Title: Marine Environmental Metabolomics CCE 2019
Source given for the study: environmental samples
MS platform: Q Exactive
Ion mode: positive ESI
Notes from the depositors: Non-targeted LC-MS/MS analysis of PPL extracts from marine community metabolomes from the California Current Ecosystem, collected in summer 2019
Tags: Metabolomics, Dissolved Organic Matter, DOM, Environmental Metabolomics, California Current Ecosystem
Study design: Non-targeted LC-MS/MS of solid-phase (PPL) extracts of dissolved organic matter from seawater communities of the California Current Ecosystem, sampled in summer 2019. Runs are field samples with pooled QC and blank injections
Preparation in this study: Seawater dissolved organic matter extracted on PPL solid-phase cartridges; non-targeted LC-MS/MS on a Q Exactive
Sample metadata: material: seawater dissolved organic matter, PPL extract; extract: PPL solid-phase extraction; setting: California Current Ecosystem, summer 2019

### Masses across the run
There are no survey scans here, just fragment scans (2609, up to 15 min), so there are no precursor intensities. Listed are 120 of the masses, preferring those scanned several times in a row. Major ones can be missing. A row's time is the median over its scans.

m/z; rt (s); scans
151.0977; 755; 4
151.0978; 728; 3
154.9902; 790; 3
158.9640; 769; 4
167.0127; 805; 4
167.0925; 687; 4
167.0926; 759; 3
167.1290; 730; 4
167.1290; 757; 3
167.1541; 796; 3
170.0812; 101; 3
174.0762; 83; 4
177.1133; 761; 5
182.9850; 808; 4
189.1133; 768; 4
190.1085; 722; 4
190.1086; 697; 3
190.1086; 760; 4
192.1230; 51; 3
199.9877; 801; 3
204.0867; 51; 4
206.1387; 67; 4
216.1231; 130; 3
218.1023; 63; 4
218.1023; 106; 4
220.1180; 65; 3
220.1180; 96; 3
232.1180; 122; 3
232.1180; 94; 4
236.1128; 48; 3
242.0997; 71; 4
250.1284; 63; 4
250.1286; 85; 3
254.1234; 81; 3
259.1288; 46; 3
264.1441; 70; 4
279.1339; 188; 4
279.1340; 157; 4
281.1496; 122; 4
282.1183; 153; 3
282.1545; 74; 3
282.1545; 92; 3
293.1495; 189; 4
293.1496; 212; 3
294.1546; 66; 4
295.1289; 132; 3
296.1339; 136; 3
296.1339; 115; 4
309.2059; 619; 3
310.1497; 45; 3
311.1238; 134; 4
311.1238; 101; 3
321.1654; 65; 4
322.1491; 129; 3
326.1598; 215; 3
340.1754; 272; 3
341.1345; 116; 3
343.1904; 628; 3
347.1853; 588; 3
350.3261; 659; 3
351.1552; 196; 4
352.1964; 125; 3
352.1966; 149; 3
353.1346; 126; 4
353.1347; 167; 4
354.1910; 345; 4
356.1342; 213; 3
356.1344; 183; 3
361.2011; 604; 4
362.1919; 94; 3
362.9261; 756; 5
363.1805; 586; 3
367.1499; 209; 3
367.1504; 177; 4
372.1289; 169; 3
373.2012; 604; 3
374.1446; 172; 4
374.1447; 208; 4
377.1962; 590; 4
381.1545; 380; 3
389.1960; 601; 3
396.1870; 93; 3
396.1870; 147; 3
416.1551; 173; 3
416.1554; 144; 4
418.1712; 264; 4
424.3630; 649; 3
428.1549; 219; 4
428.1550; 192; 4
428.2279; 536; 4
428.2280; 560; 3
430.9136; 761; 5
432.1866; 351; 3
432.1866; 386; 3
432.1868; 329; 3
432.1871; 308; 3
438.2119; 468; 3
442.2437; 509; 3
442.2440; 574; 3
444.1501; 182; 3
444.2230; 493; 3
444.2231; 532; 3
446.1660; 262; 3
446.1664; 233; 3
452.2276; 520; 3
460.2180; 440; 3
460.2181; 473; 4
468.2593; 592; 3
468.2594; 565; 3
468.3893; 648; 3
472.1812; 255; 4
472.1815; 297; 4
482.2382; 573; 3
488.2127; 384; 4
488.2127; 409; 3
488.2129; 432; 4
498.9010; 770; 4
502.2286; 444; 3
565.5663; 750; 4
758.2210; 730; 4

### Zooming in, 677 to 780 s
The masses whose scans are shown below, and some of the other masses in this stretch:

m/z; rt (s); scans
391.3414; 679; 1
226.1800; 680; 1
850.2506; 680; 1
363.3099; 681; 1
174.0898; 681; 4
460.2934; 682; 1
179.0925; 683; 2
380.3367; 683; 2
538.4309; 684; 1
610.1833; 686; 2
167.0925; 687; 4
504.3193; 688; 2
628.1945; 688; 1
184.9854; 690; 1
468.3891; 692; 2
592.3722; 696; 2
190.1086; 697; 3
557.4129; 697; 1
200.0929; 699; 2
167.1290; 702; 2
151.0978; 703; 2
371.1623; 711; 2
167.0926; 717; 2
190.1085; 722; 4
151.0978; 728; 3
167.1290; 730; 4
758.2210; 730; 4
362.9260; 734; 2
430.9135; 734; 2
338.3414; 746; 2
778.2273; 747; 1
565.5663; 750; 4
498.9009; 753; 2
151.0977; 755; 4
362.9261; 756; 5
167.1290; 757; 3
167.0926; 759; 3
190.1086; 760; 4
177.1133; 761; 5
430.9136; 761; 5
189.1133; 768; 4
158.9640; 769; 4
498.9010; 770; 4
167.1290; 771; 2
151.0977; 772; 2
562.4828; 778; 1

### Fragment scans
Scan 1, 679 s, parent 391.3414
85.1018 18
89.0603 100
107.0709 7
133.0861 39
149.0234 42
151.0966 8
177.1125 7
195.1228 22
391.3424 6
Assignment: Likely 2-[2-[2-(2-tetradecoxyethoxy)ethoxy]ethoxy]ethanol, CCCCCCCCCCCCCCOCCOCCOCCOCCO or a close isomer (C22H46O5, [M+H]+). (p = 0.71). Class: Organooxygen compounds.
Fragment ions:
  391.3424: precursor
  195.1228: C8H19O5+ loss of C14H28
  151.0966: C6H15O4+
  107.0709: C4H11O3+
  85.1018: C6H13+

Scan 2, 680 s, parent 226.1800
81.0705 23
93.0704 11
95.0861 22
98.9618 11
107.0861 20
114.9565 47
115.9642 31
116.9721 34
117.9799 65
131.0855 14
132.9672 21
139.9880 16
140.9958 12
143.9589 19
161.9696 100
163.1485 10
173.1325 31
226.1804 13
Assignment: Best ion formula, uncertain: C13H24NO2+. A better scan would help confirm this. Some main peaks are unassigned, so the spectrum may be mixed.

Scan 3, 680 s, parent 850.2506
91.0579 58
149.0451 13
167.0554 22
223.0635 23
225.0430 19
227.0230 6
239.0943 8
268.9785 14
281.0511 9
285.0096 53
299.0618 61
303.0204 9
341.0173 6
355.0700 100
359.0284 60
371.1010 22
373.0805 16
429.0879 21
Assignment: Reads as siloxane background ion. (p = 0.95)

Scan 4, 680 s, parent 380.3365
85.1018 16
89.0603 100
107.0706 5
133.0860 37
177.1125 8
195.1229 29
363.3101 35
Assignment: Likely 3,6,9,12-Tetraoxatetracosan-1-ol, CCCCCCCCCCCCOCCOCCOCCOCCO or a close isomer (C20H42O5, [M+NH4]+). (p = 0.83). Class: Organooxygen compounds.
Fragment ions:
  363.3101: C20H43O5+ loss of NH3
  195.1229: C8H19O5+ loss of C12H27N
  107.0706: C4H11O3+
  85.1018: C6H13+

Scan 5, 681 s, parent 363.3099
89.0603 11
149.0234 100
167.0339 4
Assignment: Comes out with scan 4, and together they fit one molecule, C20H42O5, as [M+NH4]+ there and [M+H]+ here. The ion is then C20H43O5+.

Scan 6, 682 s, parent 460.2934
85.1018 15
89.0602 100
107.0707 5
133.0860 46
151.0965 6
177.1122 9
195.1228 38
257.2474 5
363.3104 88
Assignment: Likely CCCCCCCCCCCCOCCOCCOCCOCCOS(=O)(=O)O or a close isomer (C20H42O8S, [M+NH4]+). (p = 0.75). Class: Organic sulfuric acids and derivatives.
Fragment ions:
  363.3104: C20H43O5+ loss of H3NO3S
  257.2474: C16H33O2+
  195.1228: C8H19O5+
  177.1122: C8H17O4+
  151.0965: C6H15O4+
  133.0860: C6H13O3+
  107.0707: C4H11O3+
  89.0602: C4H9O2+
  85.1018: C6H13+

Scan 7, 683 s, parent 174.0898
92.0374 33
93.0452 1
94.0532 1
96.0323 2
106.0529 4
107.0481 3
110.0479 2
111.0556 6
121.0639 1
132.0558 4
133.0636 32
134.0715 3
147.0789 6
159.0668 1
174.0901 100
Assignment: Neutral losses: HCN to 147.0789. Fragments with one fitting formula: 134.0715 C7H8N3+, 132.0558 C7H6N3+.

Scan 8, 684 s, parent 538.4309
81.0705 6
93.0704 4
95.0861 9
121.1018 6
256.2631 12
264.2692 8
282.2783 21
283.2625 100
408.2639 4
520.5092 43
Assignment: Best ion formula, uncertain: C28H60NO8+. Another ion of the same compound would help confirm this.

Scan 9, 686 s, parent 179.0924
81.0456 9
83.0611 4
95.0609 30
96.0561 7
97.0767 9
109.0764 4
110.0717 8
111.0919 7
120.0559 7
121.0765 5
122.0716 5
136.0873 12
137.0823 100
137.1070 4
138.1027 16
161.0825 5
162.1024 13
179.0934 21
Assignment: Ion C8H11N4O+, likely [M+H]+ of C8H10N4O; structure open. (p = 0.81).
Fragment ions:
  179.0934: precursor
  161.0825: C8H9N4+ loss of H2O
  137.0823: C6H9N4+ loss of C2H2O
  136.0873: C7H10N3+ loss of HNCO
  122.0716: C6H8N3+ loss of C2H3NO
  121.0765: C7H9N2+ loss of CH2N2O
  120.0559: C6H6N3+ loss of C2H5NO
  111.0919: C6H11N2+ loss of C2N2O
  110.0717: C5H8N3+ loss of C3H3NO
  109.0764: C6H9N2+ loss of C2H2N2O
  97.0767: C5H9N2+ loss of C3H2N2O
  96.0561: C4H6N3+ loss of C4H5NO
  95.0609: C5H7N2+ loss of C3H4N2O
  83.0611: C4H7N2+ loss of C4H4N2O
  81.0456: C4H5N2+ loss of C4H6N2O

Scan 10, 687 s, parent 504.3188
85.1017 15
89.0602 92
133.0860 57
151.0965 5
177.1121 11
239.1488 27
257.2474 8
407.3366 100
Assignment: Likely C12-alkyl-5-ethoxy-sulfate, CCCCCCCCCCCCOCCOCCOCCOCCOCCOS(=O)(=O)O or a close isomer (C22H46O9S, [M+NH4]+). (p = 0.74).
Fragment ions:
  407.3366: C22H47O6+ loss of H3NO3S
  257.2474: C16H33O2+
  239.1488: C10H23O6+
  177.1121: C8H17O4+
  151.0965: C6H15O4+
  133.0860: C6H13O3+
  89.0602: C4H9O2+
  85.1017: C6H13+

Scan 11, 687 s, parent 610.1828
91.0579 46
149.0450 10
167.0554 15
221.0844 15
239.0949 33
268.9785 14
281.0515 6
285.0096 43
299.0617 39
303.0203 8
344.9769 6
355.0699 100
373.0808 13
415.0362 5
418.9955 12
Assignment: Reads as siloxane background ion. (p = 0.95)

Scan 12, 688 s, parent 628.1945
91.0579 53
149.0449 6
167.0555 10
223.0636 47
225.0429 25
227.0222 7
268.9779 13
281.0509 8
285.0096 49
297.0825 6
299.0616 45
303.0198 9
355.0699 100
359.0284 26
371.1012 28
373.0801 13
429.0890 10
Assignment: Reads as siloxane background ion. (p = 0.95)

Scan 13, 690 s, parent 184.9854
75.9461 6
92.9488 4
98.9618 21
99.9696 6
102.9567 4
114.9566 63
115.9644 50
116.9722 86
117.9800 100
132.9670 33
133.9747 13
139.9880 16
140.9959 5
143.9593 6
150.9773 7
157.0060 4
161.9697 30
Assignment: Reads as inorganic or metal-containing ion. (p = 0.80)

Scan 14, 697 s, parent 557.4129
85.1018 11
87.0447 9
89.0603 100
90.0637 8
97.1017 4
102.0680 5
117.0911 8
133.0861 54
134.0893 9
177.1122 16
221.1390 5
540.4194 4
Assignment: Fragments with one fitting formula: 133.0861 C6H13O3+, 117.0911 C6H13O2+, 89.0603 C4H9O2+, 87.0447 C4H7O2+, 85.1018 C6H13+.

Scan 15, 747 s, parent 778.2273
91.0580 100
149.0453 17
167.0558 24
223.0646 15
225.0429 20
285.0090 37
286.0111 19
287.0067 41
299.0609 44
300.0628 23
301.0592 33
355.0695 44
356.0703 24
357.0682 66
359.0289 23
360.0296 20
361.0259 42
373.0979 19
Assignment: Reads as siloxane background ion. (p = 0.95)

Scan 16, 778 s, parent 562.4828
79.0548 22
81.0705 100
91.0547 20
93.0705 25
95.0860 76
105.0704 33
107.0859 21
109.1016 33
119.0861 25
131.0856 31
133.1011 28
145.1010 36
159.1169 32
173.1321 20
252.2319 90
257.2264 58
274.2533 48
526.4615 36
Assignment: Tentatively the lipid Cer 35:4;O3 (C35H63NO4, [M+H]+). (p = 0.60).
Fragment ions:
  526.4615: C35H60NO2+ loss of 2 H2O
  274.2533: C19H32N+
  257.2264: C19H29+
  252.2319: C16H30NO+
  173.1321: C13H17+
  159.1169: C12H15+
  145.1010: C11H13+
  133.1011: C10H13+
  131.0856: C10H11+
  119.0861: C9H11+
  109.1016: C8H13+
  107.0859: C8H11+
  105.0704: C8H9+
  95.0860: C7H11+
  93.0705: C7H9+
  91.0547: C7H7+
  81.0705: C6H9+
  79.0548: C6H7+

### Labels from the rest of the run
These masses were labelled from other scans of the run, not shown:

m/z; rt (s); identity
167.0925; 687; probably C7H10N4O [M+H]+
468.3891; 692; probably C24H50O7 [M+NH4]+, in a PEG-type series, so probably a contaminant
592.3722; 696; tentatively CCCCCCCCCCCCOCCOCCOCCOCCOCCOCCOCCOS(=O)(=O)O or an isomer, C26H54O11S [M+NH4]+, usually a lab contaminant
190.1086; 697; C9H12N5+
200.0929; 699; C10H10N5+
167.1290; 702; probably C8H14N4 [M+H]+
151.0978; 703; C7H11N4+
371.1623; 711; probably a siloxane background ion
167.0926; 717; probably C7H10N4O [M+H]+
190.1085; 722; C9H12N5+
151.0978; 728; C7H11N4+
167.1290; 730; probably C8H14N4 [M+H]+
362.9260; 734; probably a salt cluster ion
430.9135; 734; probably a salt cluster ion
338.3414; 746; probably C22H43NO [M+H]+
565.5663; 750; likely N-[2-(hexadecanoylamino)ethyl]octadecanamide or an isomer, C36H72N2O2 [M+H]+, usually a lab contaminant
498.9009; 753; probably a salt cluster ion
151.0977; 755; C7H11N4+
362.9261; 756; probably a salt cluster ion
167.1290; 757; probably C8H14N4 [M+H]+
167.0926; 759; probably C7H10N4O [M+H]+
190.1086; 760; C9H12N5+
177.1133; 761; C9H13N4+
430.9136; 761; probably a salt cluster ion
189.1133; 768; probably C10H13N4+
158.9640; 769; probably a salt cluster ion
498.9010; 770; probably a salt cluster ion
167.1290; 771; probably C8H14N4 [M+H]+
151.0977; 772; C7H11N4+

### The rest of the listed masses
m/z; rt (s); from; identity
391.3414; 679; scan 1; likely 2-[2-[2-(2-tetradecoxyethoxy)ethoxy]ethoxy]ethanol or an isomer, C22H46O5 [M+H]+, usually a lab contaminant
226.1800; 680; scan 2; tentatively C13H24NO2+ (the spectrum may be mixed)
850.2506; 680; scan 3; probably a siloxane background ion
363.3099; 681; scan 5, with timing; probably [M+H]+ of the molecule that gives 380.3367 (likely 3,6,9,12-Tetraoxatetracosan-1-ol or an isomer), usually a lab contaminant
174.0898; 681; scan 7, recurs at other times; unknown (perhaps background, or a peak's tail)
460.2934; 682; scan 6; likely CCCCCCCCCCCCOCCOCCOCCOCCOS(=O)(=O)O or an isomer, C20H42O8S [M+NH4]+, usually a lab contaminant
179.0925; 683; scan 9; probably C8H10N4O [M+H]+
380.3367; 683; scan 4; likely 3,6,9,12-Tetraoxatetracosan-1-ol or an isomer, C20H42O5 [M+NH4]+, usually a lab contaminant
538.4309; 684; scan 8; tentatively C28H60NO8+
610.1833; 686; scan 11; probably a siloxane background ion
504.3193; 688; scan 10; likely C12-alkyl-5-ethoxy-sulfate or an isomer, C22H46O9S [M+NH4]+, usually a lab contaminant
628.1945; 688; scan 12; probably a siloxane background ion
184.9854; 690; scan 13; probably an inorganic or metal-containing ion
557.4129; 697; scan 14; unknown
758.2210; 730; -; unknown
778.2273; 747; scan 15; probably a siloxane background ion
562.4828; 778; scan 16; tentatively Cer 35:4;O3, C35H63NO4 [M+H]+

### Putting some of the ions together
- At 683 s, 2 masses probably come from one molecule, likely 3,6,9,12-Tetraoxatetracosan-1-ol or an isomer (C20H42O5), usually a lab contaminant: 380.3367 [M+NH4]+ and 363.3099 [M+H]+.